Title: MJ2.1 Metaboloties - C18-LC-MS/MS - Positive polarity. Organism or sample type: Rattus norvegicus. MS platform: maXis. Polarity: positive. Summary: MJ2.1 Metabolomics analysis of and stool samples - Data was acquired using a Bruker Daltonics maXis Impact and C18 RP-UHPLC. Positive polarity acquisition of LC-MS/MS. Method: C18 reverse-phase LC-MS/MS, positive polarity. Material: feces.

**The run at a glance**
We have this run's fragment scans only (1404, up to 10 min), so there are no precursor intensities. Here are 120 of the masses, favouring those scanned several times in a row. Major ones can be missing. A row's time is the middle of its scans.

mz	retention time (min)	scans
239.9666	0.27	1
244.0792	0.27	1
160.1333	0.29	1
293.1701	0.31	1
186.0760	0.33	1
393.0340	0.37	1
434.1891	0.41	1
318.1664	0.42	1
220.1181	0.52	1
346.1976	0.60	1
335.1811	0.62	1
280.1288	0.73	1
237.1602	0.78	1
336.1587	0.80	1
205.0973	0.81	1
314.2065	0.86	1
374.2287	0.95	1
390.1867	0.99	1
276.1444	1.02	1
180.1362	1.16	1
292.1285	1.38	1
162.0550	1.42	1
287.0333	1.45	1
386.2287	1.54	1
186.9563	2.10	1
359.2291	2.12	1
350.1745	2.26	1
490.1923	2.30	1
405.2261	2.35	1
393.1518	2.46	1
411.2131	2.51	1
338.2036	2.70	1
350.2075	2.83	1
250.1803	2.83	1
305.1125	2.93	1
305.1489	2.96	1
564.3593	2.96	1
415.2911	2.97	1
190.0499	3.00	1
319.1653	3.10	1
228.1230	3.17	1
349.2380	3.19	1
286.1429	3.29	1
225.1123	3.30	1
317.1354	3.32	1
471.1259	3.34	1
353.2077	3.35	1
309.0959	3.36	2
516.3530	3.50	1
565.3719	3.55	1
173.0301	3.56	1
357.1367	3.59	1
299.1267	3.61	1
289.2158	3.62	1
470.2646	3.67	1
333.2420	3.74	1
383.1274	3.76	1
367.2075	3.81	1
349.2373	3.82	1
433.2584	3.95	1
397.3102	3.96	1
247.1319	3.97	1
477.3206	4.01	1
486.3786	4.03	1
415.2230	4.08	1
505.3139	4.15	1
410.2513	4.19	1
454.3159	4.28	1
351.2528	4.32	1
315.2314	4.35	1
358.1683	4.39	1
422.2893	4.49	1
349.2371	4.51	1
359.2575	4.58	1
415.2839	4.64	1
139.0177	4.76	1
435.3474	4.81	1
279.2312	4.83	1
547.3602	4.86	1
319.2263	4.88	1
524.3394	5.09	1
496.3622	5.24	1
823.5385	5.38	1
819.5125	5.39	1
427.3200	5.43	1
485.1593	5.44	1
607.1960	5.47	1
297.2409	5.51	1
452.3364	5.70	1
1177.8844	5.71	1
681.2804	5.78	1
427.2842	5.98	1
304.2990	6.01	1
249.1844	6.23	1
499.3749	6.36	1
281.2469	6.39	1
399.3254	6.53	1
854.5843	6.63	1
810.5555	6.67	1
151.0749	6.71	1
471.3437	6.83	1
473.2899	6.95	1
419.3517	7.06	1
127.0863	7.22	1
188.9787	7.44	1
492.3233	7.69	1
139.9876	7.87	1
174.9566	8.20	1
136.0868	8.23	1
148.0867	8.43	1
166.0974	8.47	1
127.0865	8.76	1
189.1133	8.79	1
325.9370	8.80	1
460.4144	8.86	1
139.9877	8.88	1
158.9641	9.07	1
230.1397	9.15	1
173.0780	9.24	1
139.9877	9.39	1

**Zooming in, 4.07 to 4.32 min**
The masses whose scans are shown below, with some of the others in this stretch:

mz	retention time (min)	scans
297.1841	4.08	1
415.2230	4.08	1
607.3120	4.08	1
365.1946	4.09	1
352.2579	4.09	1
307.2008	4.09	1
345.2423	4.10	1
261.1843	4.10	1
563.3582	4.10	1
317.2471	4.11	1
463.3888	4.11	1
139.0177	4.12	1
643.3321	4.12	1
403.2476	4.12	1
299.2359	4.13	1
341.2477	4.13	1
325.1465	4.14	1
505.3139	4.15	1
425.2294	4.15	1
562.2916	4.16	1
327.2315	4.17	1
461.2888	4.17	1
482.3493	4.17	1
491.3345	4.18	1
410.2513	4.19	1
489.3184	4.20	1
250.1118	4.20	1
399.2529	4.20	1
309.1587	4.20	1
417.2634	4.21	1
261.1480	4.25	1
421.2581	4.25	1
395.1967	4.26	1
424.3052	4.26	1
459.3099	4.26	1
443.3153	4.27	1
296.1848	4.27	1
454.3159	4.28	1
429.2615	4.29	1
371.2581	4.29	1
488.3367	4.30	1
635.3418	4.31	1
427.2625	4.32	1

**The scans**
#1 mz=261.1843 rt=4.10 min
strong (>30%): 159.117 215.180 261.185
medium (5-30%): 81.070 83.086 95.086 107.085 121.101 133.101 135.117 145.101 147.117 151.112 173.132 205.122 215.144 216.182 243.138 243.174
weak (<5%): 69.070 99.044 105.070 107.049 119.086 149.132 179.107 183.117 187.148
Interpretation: Ion formula C17H25O2+; adduct and structure open. Confidence 1.00.
Peak assignments:
- 69.070 C5H9+
- 81.070 C6H9+
- 83.086 C6H11+
- 95.086 C7H11+
- 99.044 C5H7O2+
- 107.085 C8H11+
- 121.101 C9H13+
- 133.101 C10H13+
- 135.117 C10H15+
- 145.101 C11H13+
- 147.117 C11H15+
- 149.132 C11H17+
- 151.112 C10H15O+
- 159.117 C12H15+
- 173.132 C13H17+
- 179.107 C11H15O2+
- 205.122 C13H17O2+
- 215.144 C15H19O+
- 215.180 C16H23+
- 243.174 C17H23O+
- 261.185 precursor

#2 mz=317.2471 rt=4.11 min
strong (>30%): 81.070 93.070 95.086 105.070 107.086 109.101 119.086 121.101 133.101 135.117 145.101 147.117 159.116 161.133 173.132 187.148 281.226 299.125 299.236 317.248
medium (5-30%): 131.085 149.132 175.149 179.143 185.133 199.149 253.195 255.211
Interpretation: Ion C21H33O2+, likely [M+H]+ of C21H32O2; structure open. Confidence 0.81. Class: Steroids and steroid derivatives.
Possible structures (probability):
- CC(=O)C1=CCC2C3CCC4CC(O)CCC4(C)C3CCC12C as [M+H]+ 0.23
- CC(=O)C1(O)CCC2C3CCC4CC(O)CCC4(C)C3CCC21C as [M+H-H2O]+ 0.05
- 3alpha,12alpha-Dihydroxy-5beta-pregnan-20-one, CC(=O)C1CCC2C3CCC4CC(O)CCC4(C)C3CC(O)C12C as [M+H-H2O]+ 0.03
- other 0.69
Peak assignments:
- 81.070 C6H9+
- 93.070 C7H9+
- 95.086 C7H11+
- 105.070 C8H9+
- 107.086 C8H11+
- 109.101 C8H13+
- 119.086 C9H11+
- 121.101 C9H13+
- 131.085 C10H11+
- 133.101 C10H13+
- 135.117 C10H15+
- 145.101 C11H13+
- 147.117 C11H15+
- 149.132 C11H17+
- 159.116 C12H15+
- 161.133 C12H17+
- 173.132 C13H17+
- 175.149 C13H19+
- 179.143 C12H19O+
- 185.133 C14H17+
- 187.148 C14H19+
- 199.149 C15H19+
- 253.195 C19H25+
- 255.211 C19H27+
- 281.226 C21H29+
- 299.236 C21H31O+
- 317.248 precursor

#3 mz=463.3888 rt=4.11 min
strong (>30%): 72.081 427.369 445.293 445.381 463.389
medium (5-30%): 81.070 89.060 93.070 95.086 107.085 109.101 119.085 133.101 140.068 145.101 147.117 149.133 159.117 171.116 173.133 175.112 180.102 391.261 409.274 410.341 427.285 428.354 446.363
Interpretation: Ion C28H51N2O3+, likely [M+H]+ of C28H50N2O3; structure open. Confidence 0.93. Class: Steroids and steroid derivatives.
Possible structures for C28H50N2O3 [M+H]+ (probability):
- CC(CCC(=O)NCCCCN)C1CCC2C3CC(O)C4CC(O)CCC4(C)C3CCC12C (in silico) 0.14
- CC(CCC(=O)NCCCCN)C1CCC2C3C(O)C(O)C4CCCCC4(C)C3CCC12C (in silico) 0.03
- other 0.83
Peak assignments:
- 72.081 C4H10N+
- 81.070 C6H9+
- 93.070 C7H9+
- 95.086 C7H11+
- 107.085 C8H11+
- 109.101 C8H13+
- 119.085 C9H11+
- 133.101 C10H13+
- 145.101 C11H13+
- 147.117 C11H15+
- 149.133 C11H17+
- 159.117 C12H15+
- 171.116 C13H15+
- 173.133 C13H17+
- 175.112 C12H15O+
- 180.102 C10H14NO2+
- 410.341 C28H44NO+
- 427.369 C28H47N2O+
- 428.354 C28H46NO2+
- 445.381 C28H49N2O2+
- 446.363 C28H48NO3+
- 463.389 precursor

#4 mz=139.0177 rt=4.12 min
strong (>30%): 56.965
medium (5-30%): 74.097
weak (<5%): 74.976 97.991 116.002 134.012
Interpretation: Likely inorganic or metal-containing ion. Confidence 0.80.

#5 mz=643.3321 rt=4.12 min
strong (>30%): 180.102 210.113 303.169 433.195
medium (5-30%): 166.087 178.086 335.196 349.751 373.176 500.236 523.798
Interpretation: Ion C33H47N4O9+, likely [M+H]+ of C33H46N4O9; structure open. A better scan would help confirm this. Confidence 0.73.
Peak assignments:
- 166.087 C9H12NO2+
- 178.086 C10H12NO2+
- 180.102 C10H14NO2+
- 210.113 C11H16NO3+
- 303.169 C17H23N2O3+
- 335.196 C18H27N2O4+
- 373.176 C20H25N2O5+
- 433.195 C22H29N2O7+

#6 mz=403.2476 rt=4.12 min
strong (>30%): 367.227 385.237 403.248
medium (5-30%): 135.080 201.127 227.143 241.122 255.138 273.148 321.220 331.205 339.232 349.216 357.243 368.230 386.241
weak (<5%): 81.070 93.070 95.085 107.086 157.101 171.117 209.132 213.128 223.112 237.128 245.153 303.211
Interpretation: Ion formula C24H35O5+; adduct and structure open. Confidence 1.00. Class: Steroids and steroid derivatives.
Peak assignments:
- 81.070 C6H9+
- 93.070 C7H9+
- 95.085 C7H11+
- 107.086 C8H11+
- 135.080 C9H11O+
- 157.101 C12H13+
- 171.117 C13H15+
- 201.127 C14H17O+
- 209.132 C16H17+
- 213.128 C15H17O+
- 227.143 C16H19O+
- 241.122 C16H17O2+
- 245.153 C16H21O2+
- 255.138 C17H19O2+
- 273.148 C17H21O3+
- 303.211 C23H27+
- 321.220 C23H29O+
- 331.205 C24H27O+
- 339.232 C23H31O2+
- 349.216 C24H29O2+
- 357.243 C23H33O3+
- 367.227 C24H31O3+
- 385.237 C24H33O4+
- 403.248 precursor

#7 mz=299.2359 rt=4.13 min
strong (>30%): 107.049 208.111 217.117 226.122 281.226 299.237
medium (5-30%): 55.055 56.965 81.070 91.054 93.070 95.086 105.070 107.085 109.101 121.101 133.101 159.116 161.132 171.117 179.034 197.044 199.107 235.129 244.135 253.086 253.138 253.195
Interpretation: Appears at about the same time as scan 2, and together they fit one molecule, C21H32O2, as [M+H]+ there and [M+H-H2O]+ here. That would make the ion C21H31O+.

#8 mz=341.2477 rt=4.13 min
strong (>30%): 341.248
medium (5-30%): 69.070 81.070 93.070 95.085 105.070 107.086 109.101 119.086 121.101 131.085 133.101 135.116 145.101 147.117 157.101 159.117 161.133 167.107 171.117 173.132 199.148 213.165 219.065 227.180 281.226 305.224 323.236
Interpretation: Ion formula C23H33O2+; adduct and structure open. Confidence 1.00. Class: Steroids and steroid derivatives.
Peak assignments:
- 69.070 C5H9+
- 81.070 C6H9+
- 93.070 C7H9+
- 95.085 C7H11+
- 105.070 C8H9+
- 107.086 C8H11+
- 109.101 C8H13+
- 119.086 C9H11+
- 121.101 C9H13+
- 131.085 C10H11+
- 133.101 C10H13+
- 135.116 C10H15+
- 145.101 C11H13+
- 147.117 C11H15+
- 157.101 C12H13+
- 159.117 C12H15+
- 161.133 C12H17+
- 167.107 C10H15O2+
- 171.117 C13H15+
- 173.132 C13H17+
- 199.148 C15H19+
- 213.165 C16H21+
- 227.180 C17H23+
- 281.226 C21H29+
- 323.236 C23H31O+
- 341.248 precursor

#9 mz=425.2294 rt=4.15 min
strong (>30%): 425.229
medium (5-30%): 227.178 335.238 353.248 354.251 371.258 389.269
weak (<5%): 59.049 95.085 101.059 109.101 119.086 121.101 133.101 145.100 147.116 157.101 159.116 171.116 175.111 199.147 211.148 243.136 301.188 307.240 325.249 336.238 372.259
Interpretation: Tentatively Dehydrocholic acid, CC(CCC(=O)O)C1CCC2C3C(=O)CC4CC(=O)CCC4(C)C3CC(=O)C12C or a related isomer (C24H34O5, [M+Na]+). Confidence 0.59.
Possible structures for C24H34O5 [M+Na]+ (probability):
- Dehydrocholic acid, CC(CCC(=O)O)C1CCC2C3C(=O)CC4CC(=O)CCC4(C)C3CC(=O)C12C 0.11
- Telocinobufagin, CC12CCC(O)CC1(O)CCC1C2CCC2(C)C(c3ccc(=O)oc3)CCC12O 0.08
- Gamabufotalin, CC12CCC(O)CC1CCC1C2C(O)CC2(C)C(c3ccc(=O)oc3)CCC12O 0.08
- 12alpha-hydroxybufalin, CC12CCC(O)CC1CCC1C2CC(O)C2(C)C(c3ccc(=O)oc3)CCC12O 0.06
- Bufogenin B, CC12CCC(O)CC1CCC1C2CCC2(C)C(c3ccc(=O)oc3)C(O)CC12O 0.05
- other 0.62
Peak assignments:
- 59.049 C3H7O+
- 95.085 C7H11+
- 101.059 C5H9O2+
- 109.101 C8H13+
- 119.086 C9H11+
- 121.101 C9H13+
- 133.101 C10H13+
- 145.100 C11H13+
- 147.116 C11H15+
- 157.101 C12H13+
- 159.116 C12H15+
- 171.116 C13H15+
- 175.111 C12H15O+
- 211.148 C16H19+
- 243.136 C14H20NaO2+
- 325.249 C21H34NaO+
- 425.229 precursor

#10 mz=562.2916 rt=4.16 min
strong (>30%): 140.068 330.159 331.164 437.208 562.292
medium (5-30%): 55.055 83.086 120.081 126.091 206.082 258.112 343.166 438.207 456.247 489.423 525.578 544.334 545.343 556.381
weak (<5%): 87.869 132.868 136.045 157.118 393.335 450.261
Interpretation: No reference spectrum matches. No formula scored well. Low-mass fragments fit 126.091 C7H12NO+, 120.081 C8H10N+, 83.086 C6H11+, 55.055 C4H7+.

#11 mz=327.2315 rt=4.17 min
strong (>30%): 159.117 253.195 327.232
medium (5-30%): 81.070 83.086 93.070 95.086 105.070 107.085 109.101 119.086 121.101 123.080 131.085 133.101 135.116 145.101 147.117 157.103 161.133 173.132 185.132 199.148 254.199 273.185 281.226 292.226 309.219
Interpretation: Ion formula C22H31O2+; adduct and structure open. Confidence 1.00.
Peak assignments:
- 81.070 C6H9+
- 83.086 C6H11+
- 93.070 C7H9+
- 95.086 C7H11+
- 105.070 C8H9+
- 107.085 C8H11+
- 109.101 C8H13+
- 119.086 C9H11+
- 121.101 C9H13+
- 123.080 C8H11O+
- 131.085 C10H11+
- 133.101 C10H13+
- 135.116 C10H15+
- 145.101 C11H13+
- 147.117 C11H15+
- 159.117 C12H15+
- 161.133 C12H17+
- 173.132 C13H17+
- 185.132 C14H17+
- 199.148 C15H19+
- 253.195 C19H25+
- 273.185 C18H25O2+
- 281.226 C21H29+
- 327.232 precursor

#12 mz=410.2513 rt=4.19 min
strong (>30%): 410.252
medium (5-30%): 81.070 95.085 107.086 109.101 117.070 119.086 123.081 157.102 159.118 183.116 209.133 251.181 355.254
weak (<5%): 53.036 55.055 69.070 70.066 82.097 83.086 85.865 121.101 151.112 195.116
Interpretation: Tentative composition C22H36NO6+. A better scan would help confirm this. Confidence 0.88.
Peak assignments:
- 55.055 C4H7+
- 69.070 C5H9+
- 81.070 C6H9+
- 83.086 C6H11+
- 95.085 C7H11+
- 107.086 C8H11+
- 109.101 C8H13+
- 117.070 C9H9+
- 119.086 C9H11+
- 121.101 C9H13+
- 123.081 C8H11O+
- 151.112 C10H15O+
- 157.102 C12H13+
- 159.118 C12H15+
- 195.116 C15H15+
- 209.133 C16H17+
- 410.252 precursor

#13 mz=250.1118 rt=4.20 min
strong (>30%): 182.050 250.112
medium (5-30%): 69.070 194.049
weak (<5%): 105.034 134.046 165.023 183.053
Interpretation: [M+H]+ of C11H15N5S; best candidate, uncertain: N-(3-methylbut-2-enyl)-2-methylsulfanyl-7H-purin-6-amine, CSc1nc(NCC=C(C)C)c2[nH]cnc2n1. Confidence 0.62.
Possible structures for C11H15N5S [M+H]+ (probability):
- N-(3-methylbut-2-enyl)-2-methylsulfanyl-7H-purin-6-amine, CSc1nc(NCC=C(C)C)c2[nH]cnc2n1 0.62
- other 0.38
Peak assignments:
- 69.070 C5H9+
- 182.050 C6H8N5S+
- 194.049 C7H8N5S+
- 250.112 precursor

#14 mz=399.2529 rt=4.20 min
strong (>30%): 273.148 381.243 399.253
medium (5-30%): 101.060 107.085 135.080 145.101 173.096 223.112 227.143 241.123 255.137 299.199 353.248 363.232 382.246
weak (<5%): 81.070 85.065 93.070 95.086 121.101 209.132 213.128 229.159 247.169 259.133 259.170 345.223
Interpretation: Ion formula C25H35O4+; adduct and structure open. Confidence 1.00. Class: Prenol lipids.
Peak assignments:
- 81.070 C6H9+
- 85.065 C5H9O+
- 93.070 C7H9+
- 95.086 C7H11+
- 101.060 C5H9O2+
- 107.085 C8H11+
- 121.101 C9H13+
- 135.080 C9H11O+
- 145.101 C11H13+
- 173.096 C12H13O+
- 209.132 C16H17+
- 213.128 C15H17O+
- 223.112 C16H15O+
- 227.143 C16H19O+
- 229.159 C16H21O+
- 241.123 C16H17O2+
- 247.169 C16H23O2+
- 255.137 C17H19O2+
- 259.133 C16H19O3+
- 259.170 C17H23O2+
- 273.148 C17H21O3+
- 299.199 C20H27O2+
- 345.223 C25H29O+
- 353.248 C24H33O2+
- 363.232 C25H31O2+
- 381.243 C25H33O3+
- 399.253 precursor

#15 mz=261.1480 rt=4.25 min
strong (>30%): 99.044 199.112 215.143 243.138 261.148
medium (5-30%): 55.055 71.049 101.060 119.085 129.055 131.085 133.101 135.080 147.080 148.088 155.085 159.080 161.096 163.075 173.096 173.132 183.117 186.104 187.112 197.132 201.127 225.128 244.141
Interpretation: Ion formula C16H21O3+; adduct and structure open. Confidence 1.00.
Peak assignments:
- 55.055 C4H7+
- 71.049 C4H7O+
- 99.044 C5H7O2+
- 101.060 C5H9O2+
- 119.085 C9H11+
- 129.055 C6H9O3+
- 131.085 C10H11+
- 133.101 C10H13+
- 135.080 C9H11O+
- 147.080 C10H11O+
- 155.085 C12H11+
- 159.080 C11H11O+
- 161.096 C11H13O+
- 163.075 C10H11O2+
- 173.096 C12H13O+
- 173.132 C13H17+
- 183.117 C14H15+
- 187.112 C13H15O+
- 197.132 C15H17+
- 199.112 C14H15O+
- 201.127 C14H17O+
- 215.143 C15H19O+
- 225.128 C16H17O+
- 243.138 C16H19O2+
- 261.148 precursor

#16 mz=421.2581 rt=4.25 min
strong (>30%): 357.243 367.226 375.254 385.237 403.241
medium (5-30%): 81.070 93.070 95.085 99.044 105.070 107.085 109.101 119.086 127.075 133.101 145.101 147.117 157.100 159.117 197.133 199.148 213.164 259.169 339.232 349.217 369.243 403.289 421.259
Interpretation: Ion formula C24H37O6+; adduct and structure open. Confidence 0.98.
Peak assignments:
- 81.070 C6H9+
- 93.070 C7H9+
- 95.085 C7H11+
- 99.044 C5H7O2+
- 105.070 C8H9+
- 107.085 C8H11+
- 109.101 C8H13+
- 119.086 C9H11+
- 127.075 C7H11O2+
- 133.101 C10H13+
- 145.101 C11H13+
- 147.117 C11H15+
- 157.100 C12H13+
- 159.117 C12H15+
- 197.133 C15H17+
- 199.148 C15H19+
- 213.164 C16H21+
- 259.169 C17H23O2+
- 339.232 C23H31O2+
- 349.217 C24H29O2+
- 357.243 C23H33O3+
- 367.226 C24H31O3+
- 375.254 C23H35O4+
- 385.237 C24H33O4+
- 421.259 precursor

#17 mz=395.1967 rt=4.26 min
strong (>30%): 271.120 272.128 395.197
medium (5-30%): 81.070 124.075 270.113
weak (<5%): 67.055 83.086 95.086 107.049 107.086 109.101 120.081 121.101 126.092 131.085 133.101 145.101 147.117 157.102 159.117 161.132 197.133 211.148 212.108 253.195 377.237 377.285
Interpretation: Tentative composition C23H27N2O4+. Confidence 0.59.
Peak assignments:
- 81.070 C6H9+
- 95.086 C7H11+
- 124.075 C7H10NO+
- 133.101 C10H13+
- 270.113 C16H16NO3+
- 271.120 C16H17NO3+•
- 272.128 C16H18NO3+
- 395.197 precursor

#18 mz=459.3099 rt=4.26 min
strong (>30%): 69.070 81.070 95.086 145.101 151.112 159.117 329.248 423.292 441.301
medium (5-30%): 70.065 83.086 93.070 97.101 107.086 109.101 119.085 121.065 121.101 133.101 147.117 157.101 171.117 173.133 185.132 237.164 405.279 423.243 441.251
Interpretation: Formula only (level 4): ion C28H43O5+; adduct uncertain.
Peak assignments:
- 69.070 C5H9+
- 81.070 C6H9+
- 83.086 C6H11+
- 93.070 C7H9+
- 95.086 C7H11+
- 97.101 C7H13+
- 107.086 C8H11+
- 109.101 C8H13+
- 119.085 C9H11+
- 121.065 C8H9O+
- 121.101 C9H13+
- 133.101 C10H13+
- 145.101 C11H13+
- 147.117 C11H15+
- 151.112 C10H15O+
- 157.101 C12H13+
- 159.117 C12H15+
- 171.117 C13H15+
- 173.133 C13H17+
- 185.132 C14H17+
- 237.164 C18H21+
- 329.248 C22H33O2+
- 405.279 C28H37O2+
- 441.301 C28H41O4+

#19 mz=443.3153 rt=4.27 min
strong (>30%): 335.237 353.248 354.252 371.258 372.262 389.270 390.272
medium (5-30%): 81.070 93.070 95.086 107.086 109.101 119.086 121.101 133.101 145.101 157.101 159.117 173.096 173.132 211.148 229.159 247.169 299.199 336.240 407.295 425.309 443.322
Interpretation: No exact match. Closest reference: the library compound, CC(CCC(=O)OCC=CCO)C1CCC2C3C(=O)CC4CC(=O)CCC4(C)C3CCC12C ([M+H]+ 459.3105), shifted by -15.9949 (-O). That gives C28H42O4 ([M+H]+). The scaffold is a hypothesis.
Peak assignments:
- 81.070 C6H9+
- 93.070 C7H9+
- 107.086 C8H11+
- 109.101 C8H13+
- 119.086 C9H11+
- 121.101 C9H13+
- 133.101 C10H13+
- 145.101 C11H13+
- 157.101 C12H13+
- 159.117 C12H15+
- 173.132 C13H17+
- 211.148 C16H19+
- 229.159 C16H21O+
- 353.248 C24H33O2+
- 371.258 C24H35O3+
- 389.270 C24H37O4+

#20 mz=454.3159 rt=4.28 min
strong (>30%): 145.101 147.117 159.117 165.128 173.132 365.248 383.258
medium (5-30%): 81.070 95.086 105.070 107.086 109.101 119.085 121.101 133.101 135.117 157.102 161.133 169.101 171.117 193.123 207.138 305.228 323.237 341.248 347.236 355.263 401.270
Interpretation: Ion C25H44NO6+, likely [M+NH4]+ of C25H40O6; structure open. Confidence 0.97. Class: Steroids and steroid derivatives.
Peak assignments:
- 81.070 C6H9+
- 95.086 C7H11+
- 105.070 C8H9+
- 107.086 C8H11+
- 109.101 C8H13+
- 119.085 C9H11+
- 121.101 C9H13+
- 133.101 C10H13+
- 135.117 C10H15+
- 145.101 C11H13+
- 147.117 C11H15+
- 157.102 C12H13+
- 159.117 C12H15+
- 161.133 C12H17+
- 165.128 C11H17O+
- 169.101 C13H13+
- 171.117 C13H15+
- 173.132 C13H17+
- 193.123 C12H17O2+
- 207.138 C13H19O2+
- 305.228 C23H29+
- 323.237 C23H31O+
- 341.248 C23H33O2+
- 355.263 C24H35O2+
- 365.248 C25H33O2+
- 383.258 C25H35O3+
- 401.270 C25H37O4+

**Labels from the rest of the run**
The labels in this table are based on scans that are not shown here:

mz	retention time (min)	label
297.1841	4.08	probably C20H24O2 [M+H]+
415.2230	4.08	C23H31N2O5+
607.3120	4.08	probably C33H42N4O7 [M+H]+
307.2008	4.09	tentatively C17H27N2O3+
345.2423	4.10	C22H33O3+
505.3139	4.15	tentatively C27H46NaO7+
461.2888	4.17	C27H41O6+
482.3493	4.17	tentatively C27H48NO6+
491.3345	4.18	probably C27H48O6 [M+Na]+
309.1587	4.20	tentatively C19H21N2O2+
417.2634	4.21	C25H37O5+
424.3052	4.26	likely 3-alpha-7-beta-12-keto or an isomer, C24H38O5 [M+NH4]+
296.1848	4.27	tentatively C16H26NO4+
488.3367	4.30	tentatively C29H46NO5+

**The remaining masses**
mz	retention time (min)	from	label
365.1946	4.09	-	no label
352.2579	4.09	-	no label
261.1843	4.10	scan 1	C17H25O2+
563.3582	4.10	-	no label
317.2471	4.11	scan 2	probably C21H32O2 [M+H]+
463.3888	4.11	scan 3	probably C28H50N2O3 [M+H]+
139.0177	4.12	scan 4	probably an inorganic or metal-containing ion
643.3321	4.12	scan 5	probably C33H46N4O9 [M+H]+
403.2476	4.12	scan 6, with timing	probably [M+H]+ of the molecule that gives 425.2294 (tentatively Dehydrocholic acid or an isomer)
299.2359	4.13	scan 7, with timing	probably [M+H-H2O]+ of the molecule that gives 317.2471 (C21H32O2)
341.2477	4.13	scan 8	C23H33O2+
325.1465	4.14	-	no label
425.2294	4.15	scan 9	tentatively Dehydrocholic acid or an isomer, C24H34O5 [M+Na]+
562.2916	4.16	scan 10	no label
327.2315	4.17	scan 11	C22H31O2+
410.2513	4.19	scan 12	tentatively C22H36NO6+
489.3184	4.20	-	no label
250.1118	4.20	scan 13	tentatively N-(3-methylbut-2-enyl)-2-methylsulfanyl-7H-purin-6-amine, C11H15N5S [M+H]+
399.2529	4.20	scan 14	C25H35O4+
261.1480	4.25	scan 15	C16H21O3+
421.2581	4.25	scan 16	C24H37O6+
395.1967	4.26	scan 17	tentatively C23H27N2O4+
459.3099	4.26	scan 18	C28H43O5+
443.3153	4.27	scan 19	probably C28H42O4 [M+H]+
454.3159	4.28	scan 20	probably C25H40O6 [M+NH4]+
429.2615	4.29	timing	probably [M+Na]+ of the molecule that gives 424.3052 (likely 3-alpha-7-beta-12-keto or an isomer)
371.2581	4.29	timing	probably [M+H-2H2O]+ of the molecule that gives 424.3052 (likely 3-alpha-7-beta-12-keto or an isomer)
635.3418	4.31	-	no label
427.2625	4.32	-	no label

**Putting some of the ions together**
- At 4.11 min, 2 masses probably come from one molecule, C21H32O2: 317.2471 [M+H]+ and 299.2359 [M+H-H2O]+.
- At 4.15 min, 2 masses probably come from one molecule, tentatively Dehydrocholic acid or an isomer (C24H34O5): 425.2294 [M+Na]+ and 403.2476 [M+H]+.
- At 4.26 min, 3 masses probably come from one molecule, likely 3-alpha-7-beta-12-keto or an isomer (C24H38O5): 424.3052 [M+NH4]+, 429.2615 [M+Na]+ and 371.2581 [M+H-2H2O]+.